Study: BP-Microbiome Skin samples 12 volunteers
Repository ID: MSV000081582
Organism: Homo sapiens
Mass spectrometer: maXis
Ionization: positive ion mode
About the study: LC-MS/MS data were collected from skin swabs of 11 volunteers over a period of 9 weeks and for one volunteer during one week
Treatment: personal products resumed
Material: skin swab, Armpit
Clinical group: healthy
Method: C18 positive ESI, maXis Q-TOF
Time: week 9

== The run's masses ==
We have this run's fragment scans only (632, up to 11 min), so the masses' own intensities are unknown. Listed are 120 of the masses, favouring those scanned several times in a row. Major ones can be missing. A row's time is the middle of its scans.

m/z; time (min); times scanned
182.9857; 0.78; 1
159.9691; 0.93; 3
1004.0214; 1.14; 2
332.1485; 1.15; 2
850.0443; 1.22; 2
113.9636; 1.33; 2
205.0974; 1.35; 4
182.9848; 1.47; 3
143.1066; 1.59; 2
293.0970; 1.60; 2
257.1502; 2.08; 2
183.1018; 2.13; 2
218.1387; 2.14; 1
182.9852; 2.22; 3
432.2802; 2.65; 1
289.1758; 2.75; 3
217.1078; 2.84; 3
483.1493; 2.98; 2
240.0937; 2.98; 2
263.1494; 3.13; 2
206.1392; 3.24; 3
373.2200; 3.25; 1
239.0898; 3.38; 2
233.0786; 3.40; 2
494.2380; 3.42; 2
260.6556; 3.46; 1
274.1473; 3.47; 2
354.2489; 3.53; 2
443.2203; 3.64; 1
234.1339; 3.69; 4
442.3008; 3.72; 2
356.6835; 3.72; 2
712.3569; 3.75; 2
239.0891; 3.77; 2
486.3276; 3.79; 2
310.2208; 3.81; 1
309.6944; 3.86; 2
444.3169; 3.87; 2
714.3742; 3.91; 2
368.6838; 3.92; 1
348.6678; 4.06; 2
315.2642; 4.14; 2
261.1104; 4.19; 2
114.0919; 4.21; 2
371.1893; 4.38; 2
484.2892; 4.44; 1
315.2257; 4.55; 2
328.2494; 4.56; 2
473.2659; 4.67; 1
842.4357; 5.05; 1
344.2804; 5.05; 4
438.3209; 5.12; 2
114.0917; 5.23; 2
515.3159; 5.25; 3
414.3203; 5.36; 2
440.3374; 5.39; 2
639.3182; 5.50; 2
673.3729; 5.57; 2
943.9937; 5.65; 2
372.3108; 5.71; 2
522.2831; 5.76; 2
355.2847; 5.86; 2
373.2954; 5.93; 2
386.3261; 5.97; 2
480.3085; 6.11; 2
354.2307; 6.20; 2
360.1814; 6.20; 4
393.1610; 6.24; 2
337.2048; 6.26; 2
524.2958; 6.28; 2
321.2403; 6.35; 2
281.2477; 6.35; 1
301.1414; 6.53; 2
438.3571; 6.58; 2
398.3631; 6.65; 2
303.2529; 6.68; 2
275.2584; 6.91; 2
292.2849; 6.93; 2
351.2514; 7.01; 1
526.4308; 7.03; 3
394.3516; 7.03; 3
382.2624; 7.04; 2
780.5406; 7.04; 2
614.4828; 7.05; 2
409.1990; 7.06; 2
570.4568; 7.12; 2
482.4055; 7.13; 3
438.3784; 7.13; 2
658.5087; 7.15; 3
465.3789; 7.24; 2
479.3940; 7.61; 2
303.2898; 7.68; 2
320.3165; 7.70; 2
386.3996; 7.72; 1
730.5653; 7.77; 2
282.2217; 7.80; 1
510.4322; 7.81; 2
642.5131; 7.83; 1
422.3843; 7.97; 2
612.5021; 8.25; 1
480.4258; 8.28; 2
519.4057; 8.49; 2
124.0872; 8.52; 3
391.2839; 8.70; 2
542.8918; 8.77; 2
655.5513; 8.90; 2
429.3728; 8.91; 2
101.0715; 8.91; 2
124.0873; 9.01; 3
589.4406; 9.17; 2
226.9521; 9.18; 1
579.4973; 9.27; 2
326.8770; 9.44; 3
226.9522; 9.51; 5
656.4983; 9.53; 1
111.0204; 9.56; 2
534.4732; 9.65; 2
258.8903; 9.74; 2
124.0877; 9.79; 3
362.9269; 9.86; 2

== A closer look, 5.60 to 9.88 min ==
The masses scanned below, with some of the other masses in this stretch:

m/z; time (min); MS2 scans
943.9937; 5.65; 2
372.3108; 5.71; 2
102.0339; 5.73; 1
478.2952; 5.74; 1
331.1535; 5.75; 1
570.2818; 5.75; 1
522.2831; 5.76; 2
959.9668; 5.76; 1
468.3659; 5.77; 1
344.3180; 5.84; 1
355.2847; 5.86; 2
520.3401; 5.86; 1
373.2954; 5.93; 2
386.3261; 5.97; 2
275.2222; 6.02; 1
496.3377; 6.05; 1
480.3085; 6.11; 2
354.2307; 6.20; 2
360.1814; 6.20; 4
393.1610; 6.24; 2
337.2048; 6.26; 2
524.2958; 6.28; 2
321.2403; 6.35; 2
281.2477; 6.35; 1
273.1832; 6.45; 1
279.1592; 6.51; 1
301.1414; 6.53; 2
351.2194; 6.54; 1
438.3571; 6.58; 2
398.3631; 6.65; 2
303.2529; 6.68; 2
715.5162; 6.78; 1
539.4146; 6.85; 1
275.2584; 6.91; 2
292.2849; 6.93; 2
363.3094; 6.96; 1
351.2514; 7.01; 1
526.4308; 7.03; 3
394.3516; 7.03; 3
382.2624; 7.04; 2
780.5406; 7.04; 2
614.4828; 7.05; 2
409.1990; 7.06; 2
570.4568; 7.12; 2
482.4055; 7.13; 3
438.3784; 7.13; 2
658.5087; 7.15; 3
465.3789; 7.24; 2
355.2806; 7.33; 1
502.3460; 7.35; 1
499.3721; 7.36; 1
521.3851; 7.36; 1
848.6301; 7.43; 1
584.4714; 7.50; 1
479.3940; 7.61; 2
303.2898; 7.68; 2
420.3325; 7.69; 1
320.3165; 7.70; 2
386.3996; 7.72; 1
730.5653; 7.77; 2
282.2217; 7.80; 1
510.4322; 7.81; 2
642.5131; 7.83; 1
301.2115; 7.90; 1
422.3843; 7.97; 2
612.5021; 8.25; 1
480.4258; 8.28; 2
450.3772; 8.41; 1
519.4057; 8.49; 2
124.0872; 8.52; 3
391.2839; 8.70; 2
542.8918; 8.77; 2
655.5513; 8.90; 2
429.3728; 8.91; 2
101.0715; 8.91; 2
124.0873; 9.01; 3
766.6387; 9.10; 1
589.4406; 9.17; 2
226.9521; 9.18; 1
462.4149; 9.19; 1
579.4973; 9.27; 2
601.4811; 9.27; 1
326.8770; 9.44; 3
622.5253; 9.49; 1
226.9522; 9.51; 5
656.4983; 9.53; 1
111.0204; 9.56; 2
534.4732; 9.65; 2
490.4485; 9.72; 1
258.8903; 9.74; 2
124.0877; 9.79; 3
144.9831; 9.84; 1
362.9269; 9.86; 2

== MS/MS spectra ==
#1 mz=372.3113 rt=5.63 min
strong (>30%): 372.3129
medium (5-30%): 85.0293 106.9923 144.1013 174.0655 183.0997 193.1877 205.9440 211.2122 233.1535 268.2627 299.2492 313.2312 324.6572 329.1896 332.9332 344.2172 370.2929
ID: Ion formula probably C21H42NO4+. This scan alone may not settle the call. Much of the strong signal is not assigned to this ion.

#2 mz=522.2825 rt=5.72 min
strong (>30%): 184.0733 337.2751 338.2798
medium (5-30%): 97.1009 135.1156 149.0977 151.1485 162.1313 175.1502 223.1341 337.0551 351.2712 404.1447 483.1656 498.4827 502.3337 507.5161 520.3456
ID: Ion formula probably C24H45NO9P+. This scan alone may not settle the call.

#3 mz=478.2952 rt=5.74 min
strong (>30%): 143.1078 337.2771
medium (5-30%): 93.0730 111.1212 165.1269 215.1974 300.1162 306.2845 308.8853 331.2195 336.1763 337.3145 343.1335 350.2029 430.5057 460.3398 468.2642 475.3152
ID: Fragments are those of a lysophosphatidylethanolamine. Mass fits LPE 18:2, C23H44NO7P, as [M+H]+.
Annotated peaks:
  143.1078 C8H15O2+
  165.1269 C11H17O+

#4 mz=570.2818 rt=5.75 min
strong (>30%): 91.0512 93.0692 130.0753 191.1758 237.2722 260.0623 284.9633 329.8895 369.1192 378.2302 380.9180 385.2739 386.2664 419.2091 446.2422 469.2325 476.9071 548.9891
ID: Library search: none. Formula candidates: C26H46NNaO9P+ 0.14.

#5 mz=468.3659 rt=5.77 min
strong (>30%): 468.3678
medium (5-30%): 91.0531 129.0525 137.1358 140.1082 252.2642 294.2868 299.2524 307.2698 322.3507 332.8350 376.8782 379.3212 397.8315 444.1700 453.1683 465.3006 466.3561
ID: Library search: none. No confident formula. Fragments with one fitting formula: 140.1082 C8H14NO+.

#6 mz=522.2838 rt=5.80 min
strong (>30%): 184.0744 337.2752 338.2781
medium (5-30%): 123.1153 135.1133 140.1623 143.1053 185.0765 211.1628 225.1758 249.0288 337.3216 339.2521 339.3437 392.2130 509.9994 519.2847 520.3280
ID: Ion formula probably C24H45NO9P+. This scan alone may not settle the call.

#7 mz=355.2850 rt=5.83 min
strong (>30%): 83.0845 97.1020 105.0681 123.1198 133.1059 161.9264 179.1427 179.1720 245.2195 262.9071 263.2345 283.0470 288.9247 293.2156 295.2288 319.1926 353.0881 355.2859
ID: Ion formula probably C21H39O4+. Much of the strong signal is not assigned to this ion.

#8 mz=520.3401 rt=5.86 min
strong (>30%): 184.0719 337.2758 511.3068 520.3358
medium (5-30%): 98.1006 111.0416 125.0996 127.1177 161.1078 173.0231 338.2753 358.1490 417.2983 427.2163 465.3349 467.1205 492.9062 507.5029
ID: Lipid: LPC 18:2 (C26H50NO7P, [M+H]+).
Annotated peaks:
  184.0719 C5H15NO4P+
  417.2983 C26H41O4+
  465.3349 C24H50O6P+
  520.3358 C26H51NO7P+ precursor

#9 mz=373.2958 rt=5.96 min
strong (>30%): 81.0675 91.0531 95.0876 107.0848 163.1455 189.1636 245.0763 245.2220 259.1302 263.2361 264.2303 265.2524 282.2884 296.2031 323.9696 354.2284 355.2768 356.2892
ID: Ion formula probably C21H41O5+. This scan alone may not settle the call. Much of the strong signal is not assigned to this ion.

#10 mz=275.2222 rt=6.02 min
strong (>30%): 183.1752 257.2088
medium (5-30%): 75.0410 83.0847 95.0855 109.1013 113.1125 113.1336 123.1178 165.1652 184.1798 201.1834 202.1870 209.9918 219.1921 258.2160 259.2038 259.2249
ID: Probably MG 12:0, C15H30O4, as [M+H]+. Confidence 0.84.
Annotated peaks:
  83.0847 C6H11+
  95.0855 C7H11+
  109.1013 C8H13+
  113.1336 C8H17+
  123.1178 C9H15+
  183.1752 C12H23O+
  201.1834 C12H25O2+
  257.2088 C15H29O3+

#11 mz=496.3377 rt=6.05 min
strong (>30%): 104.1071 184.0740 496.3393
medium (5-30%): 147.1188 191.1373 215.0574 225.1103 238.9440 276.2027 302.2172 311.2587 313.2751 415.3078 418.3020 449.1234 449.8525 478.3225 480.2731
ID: Fragments are those of a lysophosphatidylcholine. Mass fits LPC 16:0, C24H50NO7P, as [M+H]+.
Annotated peaks:
  104.1071 C5H14NO+
  225.1103 C12H17O4+
  311.2587 C19H35O3+
  313.2751 C19H37O3+
  496.3393 C24H51NO7P+ precursor

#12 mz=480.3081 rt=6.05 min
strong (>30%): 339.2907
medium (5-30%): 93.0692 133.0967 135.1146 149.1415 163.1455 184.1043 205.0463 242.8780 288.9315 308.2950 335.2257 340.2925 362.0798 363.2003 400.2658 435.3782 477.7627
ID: lysophosphatidylethanolamine; LPE 18:1; C23H46NO7P; [M+H]+.
Annotated peaks:
  93.0692 C7H9+
  205.0463 C4H14O7P+
  308.2950 C20H38NO+
  339.2907 C21H39O3+

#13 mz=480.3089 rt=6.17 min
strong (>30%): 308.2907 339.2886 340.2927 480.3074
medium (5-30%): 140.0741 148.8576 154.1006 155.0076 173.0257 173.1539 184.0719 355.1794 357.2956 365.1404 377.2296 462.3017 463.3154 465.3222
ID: Ion formula probably C23H47NO7P+.

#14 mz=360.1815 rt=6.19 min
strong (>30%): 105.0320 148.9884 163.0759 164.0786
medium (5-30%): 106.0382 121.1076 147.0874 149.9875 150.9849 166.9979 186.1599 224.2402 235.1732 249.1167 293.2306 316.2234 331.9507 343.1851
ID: Ion formula probably C20H26NO5+. Much of the strong signal is not assigned to this ion.

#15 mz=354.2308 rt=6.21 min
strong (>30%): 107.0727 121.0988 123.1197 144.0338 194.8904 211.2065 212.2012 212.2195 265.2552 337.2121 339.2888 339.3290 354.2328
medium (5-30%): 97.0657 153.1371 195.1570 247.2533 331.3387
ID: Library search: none. No confident formula. Fragments with one fitting formula: 97.0657 C6H9O+.

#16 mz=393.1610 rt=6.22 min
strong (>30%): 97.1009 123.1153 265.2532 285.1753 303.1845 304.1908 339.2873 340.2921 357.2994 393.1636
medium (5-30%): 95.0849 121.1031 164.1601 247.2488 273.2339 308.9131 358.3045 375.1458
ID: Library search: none. No confident formula. Fragments with one fitting formula: 97.1009 C7H13+.

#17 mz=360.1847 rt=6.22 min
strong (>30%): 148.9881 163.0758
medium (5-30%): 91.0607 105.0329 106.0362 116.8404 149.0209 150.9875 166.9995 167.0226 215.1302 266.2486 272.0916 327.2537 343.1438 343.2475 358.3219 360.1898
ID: Ion formula probably C13H30NO10+. This spectrum alone may not be enough to confirm it. Much of the strong signal is not assigned to this ion.

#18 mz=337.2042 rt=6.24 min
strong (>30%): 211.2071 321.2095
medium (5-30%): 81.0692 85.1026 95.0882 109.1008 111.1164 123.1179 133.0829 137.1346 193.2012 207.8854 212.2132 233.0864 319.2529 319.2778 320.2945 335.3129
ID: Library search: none. No confident formula. Fragments with one fitting formula: 123.1179 C9H15+, 111.1164 C8H15+.

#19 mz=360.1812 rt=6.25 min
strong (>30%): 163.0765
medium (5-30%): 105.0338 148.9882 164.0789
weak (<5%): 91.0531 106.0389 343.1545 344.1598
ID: [M+NH4]+ of C20H22O5; best candidate, uncertain: Di(propylene glycol) dibenzoate, CC(COCC(C)OC(=O)c1ccccc1)OC(=O)c1ccccc1. Confidence 0.62. Likely class: Benzene and substituted derivatives.
Annotated peaks:
  105.0338 C7H5O+
  163.0765 C10H11O2+
Possible structures for C20H22O5 [M+NH4]+ (probability):
  Di(propylene glycol) dibenzoate, CC(COCC(C)OC(=O)c1ccccc1)OC(=O)c1ccccc1: 0.62
  2-(2-benzoyloxypropoxy)propyl benzoate, CC(COC(=O)c1ccccc1)OCC(C)OC(=O)c1ccccc1: 0.14
  2-(1-benzoyloxypropan-2-yloxy)propyl benzoate, CC(COC(=O)c1ccccc1)OC(C)COC(=O)c1ccccc1: 0.06
  3-(3-benzoyloxypropoxy)propyl benzoate, O=C(OCCCOCCCOC(=O)c1ccccc1)c1ccccc1: 0.04
  other: 0.14

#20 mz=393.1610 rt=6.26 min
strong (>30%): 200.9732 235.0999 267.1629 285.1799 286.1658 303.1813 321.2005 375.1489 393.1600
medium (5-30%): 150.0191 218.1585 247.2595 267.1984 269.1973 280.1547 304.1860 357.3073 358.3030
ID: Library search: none. No confident formula. Neutral losses: H2O to 375.1489.

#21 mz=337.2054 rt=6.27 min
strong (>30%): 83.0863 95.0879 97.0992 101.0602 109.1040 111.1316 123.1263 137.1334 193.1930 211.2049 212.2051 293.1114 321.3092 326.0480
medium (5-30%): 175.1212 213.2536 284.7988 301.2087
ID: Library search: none. No confident formula. Fragments with one fitting formula: 137.1334 C10H17+, 83.0863 C6H11+.

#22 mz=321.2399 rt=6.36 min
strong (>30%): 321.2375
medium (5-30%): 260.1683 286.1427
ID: Ion formula probably C18H34NaO3+. Another ion of the same compound would help confirm this.

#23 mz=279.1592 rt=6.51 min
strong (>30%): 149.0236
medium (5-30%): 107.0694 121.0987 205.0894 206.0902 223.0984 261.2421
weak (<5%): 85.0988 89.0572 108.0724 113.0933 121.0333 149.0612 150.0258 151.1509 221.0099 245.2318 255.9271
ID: Tentatively Dibutyl phthalate, CCCCOC(=O)c1ccccc1C(=O)OCCCC or a related isomer (C16H22O4, [M+H]+). Confidence 0.55. Likely class: Benzene and substituted derivatives.
Annotated peaks:
  107.0694 C4H11O3+
  149.0236 C8H5O3+
Possible structures for C16H22O4 [M+H]+ (probability):
  Dibutyl phthalate, CCCCOC(=O)c1ccccc1C(=O)OCCCC: 0.10
  Diisobutyl phthalate, CC(C)COC(=O)c1ccccc1C(=O)OCC(C)C: 0.06
  Butyl isobutyl phthalate, CCCCOC(=O)c1ccccc1C(=O)OCC(C)C: 0.04
  Dibutyl terephthalate, CCCCOC(=O)c1ccc(C(=O)OCCCC)cc1: 0.04
  Octyl hydrogen phthalate, CCCCCCCCOC(=O)c1ccccc1C(=O)O: 0.04
  other: 0.72

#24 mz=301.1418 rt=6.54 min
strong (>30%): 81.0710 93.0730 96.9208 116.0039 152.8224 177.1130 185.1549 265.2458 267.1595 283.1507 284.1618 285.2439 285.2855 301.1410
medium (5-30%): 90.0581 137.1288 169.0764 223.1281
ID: Elutes with scan 23, and the two masses fit one molecule, C16H22O4, as [M+H]+ there and [M+Na]+ here. The ion is then C16H22NaO4+.

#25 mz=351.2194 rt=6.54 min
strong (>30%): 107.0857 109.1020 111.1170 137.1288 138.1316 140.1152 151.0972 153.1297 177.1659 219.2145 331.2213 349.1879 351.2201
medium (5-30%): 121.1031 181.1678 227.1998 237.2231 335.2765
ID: Ion formula probably C20H31O5+. This scan alone may not settle the call. Much of the strong signal is not assigned to this ion.

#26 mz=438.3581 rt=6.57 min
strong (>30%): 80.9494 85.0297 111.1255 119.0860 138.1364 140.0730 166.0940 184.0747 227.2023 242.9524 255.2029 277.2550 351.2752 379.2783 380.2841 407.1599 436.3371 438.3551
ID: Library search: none. No confident formula. Fragments with one fitting formula: 119.0860 C9H11+, 85.0297 C4H5O2+.

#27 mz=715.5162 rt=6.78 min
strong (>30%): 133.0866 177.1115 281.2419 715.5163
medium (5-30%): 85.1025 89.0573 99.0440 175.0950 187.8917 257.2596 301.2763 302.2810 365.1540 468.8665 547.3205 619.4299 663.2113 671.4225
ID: Ion formula probably C36H75O13+. This scan alone may not settle the call. Much of the strong signal is not assigned to this ion.

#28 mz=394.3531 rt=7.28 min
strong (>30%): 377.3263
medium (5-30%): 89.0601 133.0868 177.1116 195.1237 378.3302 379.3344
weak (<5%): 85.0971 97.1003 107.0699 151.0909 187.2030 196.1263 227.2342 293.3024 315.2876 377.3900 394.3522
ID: Ion C21H48NO5+, likely [M+NH4]+ of C21H44O5; structure open. Confidence 0.97. Likely class: Organooxygen compounds.
Annotated peaks:
  195.1237 C8H19O5+
  377.3263 C21H45O5+
  394.3522 C21H48NO5+ precursor
Possible structures for C21H44O5 [M+NH4]+ (probability):
  2-[2-[2-(2-tridecoxyethoxy)ethoxy]ethoxy]ethanol, CCCCCCCCCCCCCOCCOCCOCCOCCO: 0.24
  2-[2-[2-[2-(11-methyldodecoxy)ethoxy]ethoxy]ethoxy]ethanol, CC(C)CCCCCCCCCCOCCOCCOCCOCCO: 0.10
  CCCCCCCCCC(C)CCOCCOCCOCCOCCO (in silico): 0.03
  other: 0.63

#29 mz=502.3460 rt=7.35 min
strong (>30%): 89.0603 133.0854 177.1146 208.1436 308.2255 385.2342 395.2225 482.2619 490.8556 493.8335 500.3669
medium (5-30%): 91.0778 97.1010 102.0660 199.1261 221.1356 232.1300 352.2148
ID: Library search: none. No confident formula. Fragments with one fitting formula: 97.1010 C7H13+, 89.0603 C4H9O2+. Often a marker: 89.0603 (polyethylene glycol unit); isomers are possible.

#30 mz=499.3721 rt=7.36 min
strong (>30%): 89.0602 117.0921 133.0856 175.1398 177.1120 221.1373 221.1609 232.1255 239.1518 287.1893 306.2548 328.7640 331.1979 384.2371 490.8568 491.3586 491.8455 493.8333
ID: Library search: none. No confident formula. Fragments with one fitting formula: 117.0921 C6H13O2+, 89.0602 C4H9O2+. Often a marker: 89.0602 (polyethylene glycol unit); isomers are possible.

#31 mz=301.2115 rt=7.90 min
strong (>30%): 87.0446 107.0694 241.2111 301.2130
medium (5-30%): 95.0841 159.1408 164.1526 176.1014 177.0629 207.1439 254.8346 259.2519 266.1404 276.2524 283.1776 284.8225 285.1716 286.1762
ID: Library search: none. No confident formula. Fragments with one fitting formula: 107.0694 C4H11O3+, 87.0446 C4H7O2+.

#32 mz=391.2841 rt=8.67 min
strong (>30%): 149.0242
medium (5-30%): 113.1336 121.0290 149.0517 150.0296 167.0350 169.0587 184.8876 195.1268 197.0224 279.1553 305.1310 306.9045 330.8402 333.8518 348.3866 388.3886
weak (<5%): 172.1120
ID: Ion C24H39O4+, likely [M+H]+ of C24H38O4; structure open. Confidence 0.95. Likely class: Benzene and substituted derivatives.
Annotated peaks:
  113.1336 C8H17+
  121.0290 C7H5O2+
  149.0242 C8H5O3+
  167.0350 C8H7O4+

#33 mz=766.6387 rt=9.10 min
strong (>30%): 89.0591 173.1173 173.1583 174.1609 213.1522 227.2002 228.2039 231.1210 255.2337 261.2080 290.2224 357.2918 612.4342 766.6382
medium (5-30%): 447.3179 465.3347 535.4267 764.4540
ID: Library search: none. No confident formula. Fragments with one fitting formula: 174.1609 C8H20N3O+, 89.0591 C4H9O2+. Often a marker: 89.0591 (polyethylene glycol unit); isomers are possible.

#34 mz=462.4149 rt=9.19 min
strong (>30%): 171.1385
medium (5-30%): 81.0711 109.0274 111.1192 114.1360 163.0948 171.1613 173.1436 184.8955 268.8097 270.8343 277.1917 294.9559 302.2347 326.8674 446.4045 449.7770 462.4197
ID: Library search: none. Formula candidates: C26H56NO5+ 0.20. Fragments with one fitting formula: 81.0711 C6H9+.

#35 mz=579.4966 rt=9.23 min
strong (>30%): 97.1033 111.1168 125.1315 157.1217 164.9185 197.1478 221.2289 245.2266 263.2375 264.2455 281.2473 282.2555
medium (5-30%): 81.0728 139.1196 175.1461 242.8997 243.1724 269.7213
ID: Ion C36H67O5+, likely [M+H]+ of C36H66O5; structure open. This scan alone may not settle the call. Confidence 0.84.
Annotated peaks:
  111.1168 C8H15+
  125.1315 C9H17+
  157.1217 C9H17O2+
  243.1724 C17H23O+
  245.2266 C18H29+
  263.2375 C18H31O+
  281.2473 C18H33O2+
Possible structures for C36H66O5 [M+H]+ (probability):
  CCCCCCC(O)CC=CCCCCCCCC(=O)OC(CC=CCCCCCCCC(=O)O)CCCCCC: 0.18
  CCCCCC=CCC(CCCCCCCCC(=O)O)OC(CC=CCCCCC)CCCCCCCCC(=O)O: 0.04
  10-[(Z)-10-hydroxyoctadec-12-enoyl]oxyoctadec-12-enoic acid, CCCCCC=CCC(O)CCCCCCCCC(=O)OC(CC=CCCCCC)CCCCCCCCC(=O)O: 0.04
  CCCCCCC(CC=CCCCCCCCC(=O)O)OC(CC=CCCCCCCCC(=O)O)CCCCCC: 0.03
  other: 0.71

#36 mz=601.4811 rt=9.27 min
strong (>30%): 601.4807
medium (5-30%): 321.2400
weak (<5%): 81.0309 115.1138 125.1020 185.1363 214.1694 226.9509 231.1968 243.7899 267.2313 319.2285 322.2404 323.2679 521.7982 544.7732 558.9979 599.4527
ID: Elutes with scan 35, and the two masses fit one molecule, C36H66O5, as [M+H]+ there and [M+Na]+ here. That would make the ion C36H66NaO5+.
Annotated peaks:
  81.0309 C3H6NaO+
  231.1968 C13H27O3+
  319.2285 C20H31O3+
  601.4807 C36H66NaO5+ precursor

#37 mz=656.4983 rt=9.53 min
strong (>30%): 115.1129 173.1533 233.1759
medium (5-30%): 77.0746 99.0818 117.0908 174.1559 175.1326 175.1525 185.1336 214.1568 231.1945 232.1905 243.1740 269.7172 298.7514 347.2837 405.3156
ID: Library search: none. No confident formula. Fragments with one fitting formula: 115.1129 C7H15O+, 99.0818 C6H11O+.

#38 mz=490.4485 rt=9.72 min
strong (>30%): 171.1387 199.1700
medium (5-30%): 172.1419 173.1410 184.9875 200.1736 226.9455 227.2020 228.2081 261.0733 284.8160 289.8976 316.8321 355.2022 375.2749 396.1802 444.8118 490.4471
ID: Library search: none. Formula candidates: C28H60NO5+ 0.10.

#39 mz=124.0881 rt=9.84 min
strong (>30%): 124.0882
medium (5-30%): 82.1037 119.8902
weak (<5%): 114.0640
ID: Ion formula probably C6H10N3+. This scan alone may not settle the call.

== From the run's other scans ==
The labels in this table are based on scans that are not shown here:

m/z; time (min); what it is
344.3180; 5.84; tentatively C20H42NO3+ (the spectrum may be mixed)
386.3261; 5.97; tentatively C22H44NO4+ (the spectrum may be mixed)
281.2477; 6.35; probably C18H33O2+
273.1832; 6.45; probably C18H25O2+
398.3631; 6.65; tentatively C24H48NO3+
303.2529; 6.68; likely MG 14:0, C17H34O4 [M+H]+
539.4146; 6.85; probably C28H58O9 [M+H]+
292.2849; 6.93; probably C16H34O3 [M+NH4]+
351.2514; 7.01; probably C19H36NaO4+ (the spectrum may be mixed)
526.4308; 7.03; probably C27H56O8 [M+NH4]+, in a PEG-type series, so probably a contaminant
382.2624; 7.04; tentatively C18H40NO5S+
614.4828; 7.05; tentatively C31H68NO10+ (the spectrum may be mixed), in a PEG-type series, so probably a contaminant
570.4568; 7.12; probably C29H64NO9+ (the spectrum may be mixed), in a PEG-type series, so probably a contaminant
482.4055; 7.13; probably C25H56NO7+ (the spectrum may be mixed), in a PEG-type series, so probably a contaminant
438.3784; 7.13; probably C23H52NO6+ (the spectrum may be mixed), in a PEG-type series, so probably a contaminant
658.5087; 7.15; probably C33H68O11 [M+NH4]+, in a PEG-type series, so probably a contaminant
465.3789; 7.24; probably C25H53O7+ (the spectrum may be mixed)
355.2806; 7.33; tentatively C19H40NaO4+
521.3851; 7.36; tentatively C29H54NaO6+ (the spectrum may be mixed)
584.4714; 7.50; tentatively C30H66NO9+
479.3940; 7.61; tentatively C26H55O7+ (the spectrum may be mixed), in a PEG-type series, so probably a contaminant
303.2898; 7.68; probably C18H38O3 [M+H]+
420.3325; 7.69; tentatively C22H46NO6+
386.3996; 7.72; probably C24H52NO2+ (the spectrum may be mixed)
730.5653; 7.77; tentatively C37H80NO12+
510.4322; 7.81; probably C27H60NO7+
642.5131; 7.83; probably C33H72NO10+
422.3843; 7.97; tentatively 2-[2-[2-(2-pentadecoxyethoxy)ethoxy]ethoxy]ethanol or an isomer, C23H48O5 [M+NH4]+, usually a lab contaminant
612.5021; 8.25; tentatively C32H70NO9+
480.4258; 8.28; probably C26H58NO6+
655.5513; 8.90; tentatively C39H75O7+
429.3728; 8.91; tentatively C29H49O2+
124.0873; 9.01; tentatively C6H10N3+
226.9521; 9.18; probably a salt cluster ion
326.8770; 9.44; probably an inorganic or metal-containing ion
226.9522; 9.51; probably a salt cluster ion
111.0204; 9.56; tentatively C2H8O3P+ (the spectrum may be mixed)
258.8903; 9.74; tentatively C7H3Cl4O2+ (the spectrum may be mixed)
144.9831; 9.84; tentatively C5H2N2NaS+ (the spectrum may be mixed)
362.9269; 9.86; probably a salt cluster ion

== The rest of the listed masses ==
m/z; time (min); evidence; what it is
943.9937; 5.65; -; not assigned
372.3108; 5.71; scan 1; tentatively C21H42NO4+ (the spectrum may be mixed)
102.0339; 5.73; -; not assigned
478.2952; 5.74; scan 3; LPE 18:2, C23H44NO7P [M+H]+
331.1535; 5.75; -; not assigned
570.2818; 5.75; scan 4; not assigned
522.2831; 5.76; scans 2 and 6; tentatively C24H45NO9P+
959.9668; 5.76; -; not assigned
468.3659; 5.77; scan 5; not assigned
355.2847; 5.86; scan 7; tentatively C21H39O4+ (the spectrum may be mixed)
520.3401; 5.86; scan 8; LPC 18:2, C26H50NO7P [M+H]+
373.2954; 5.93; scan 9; tentatively C21H41O5+ (the spectrum may be mixed)
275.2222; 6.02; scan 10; likely MG 12:0, C15H30O4 [M+H]+
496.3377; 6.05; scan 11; LPC 16:0, C24H50NO7P [M+H]+
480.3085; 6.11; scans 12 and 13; LPE 18:1, C23H46NO7P [M+H]+
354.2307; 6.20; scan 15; not assigned
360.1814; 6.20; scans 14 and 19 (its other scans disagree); tentatively Di(propylene glycol) dibenzoate, C20H22O5 [M+NH4]+, usually a lab contaminant
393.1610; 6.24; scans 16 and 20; not assigned
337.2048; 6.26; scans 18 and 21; not assigned
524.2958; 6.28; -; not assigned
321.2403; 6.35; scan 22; tentatively C18H34NaO3+
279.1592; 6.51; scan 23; tentatively Dibutyl phthalate or an isomer, C16H22O4 [M+H]+, usually a lab contaminant
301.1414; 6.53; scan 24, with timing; probably [M+Na]+ of the molecule that gives 279.1592 (tentatively Dibutyl phthalate or an isomer), usually a lab contaminant
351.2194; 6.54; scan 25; tentatively C20H31O5+ (the spectrum may be mixed)
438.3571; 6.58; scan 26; not assigned
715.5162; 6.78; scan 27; tentatively C36H75O13+ (the spectrum may be mixed)
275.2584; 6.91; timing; probably [M+H]+ of the molecule that gives 292.2849 (C16H34O3)
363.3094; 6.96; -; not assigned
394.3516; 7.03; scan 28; probably C21H44O5 [M+NH4]+, in a PEG-type series, so probably a contaminant
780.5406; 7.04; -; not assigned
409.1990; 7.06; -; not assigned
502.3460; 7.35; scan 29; not assigned
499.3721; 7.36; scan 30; not assigned
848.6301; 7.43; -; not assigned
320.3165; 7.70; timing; probably [M+NH4]+ of the molecule that gives 303.2898 (C18H38O3)
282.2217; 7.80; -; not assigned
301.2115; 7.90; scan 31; not assigned
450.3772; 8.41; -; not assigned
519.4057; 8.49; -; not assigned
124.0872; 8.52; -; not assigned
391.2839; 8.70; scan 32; probably C24H38O4 [M+H]+
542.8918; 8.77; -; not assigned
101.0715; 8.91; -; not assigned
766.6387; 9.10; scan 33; not assigned
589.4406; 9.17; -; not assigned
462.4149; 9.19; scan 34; not assigned
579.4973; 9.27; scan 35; probably C36H66O5 [M+H]+
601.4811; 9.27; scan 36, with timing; probably [M+Na]+ of the molecule that gives 579.4973 (C36H66O5)
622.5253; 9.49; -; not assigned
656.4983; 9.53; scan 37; not assigned
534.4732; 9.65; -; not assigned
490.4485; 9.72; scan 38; not assigned
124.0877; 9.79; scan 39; tentatively C6H10N3+

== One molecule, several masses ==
- At 6.51 min, 2 masses probably come from one molecule, tentatively Dibutyl phthalate or an isomer (C16H22O4), usually a lab contaminant: 279.1592 [M+H]+ and 301.1414 [M+Na]+.
- At 6.93 min, 2 masses probably come from one molecule, C16H34O3: 292.2849 [M+NH4]+ and 275.2584 [M+H]+.
- At 7.68 min, 2 masses probably come from one molecule, C18H38O3: 303.2898 [M+H]+ and 320.3165 [M+NH4]+.
- At 9.27 min, 2 masses probably come from one molecule, C36H66O5: 579.4973 [M+H]+ and 601.4811 [M+Na]+.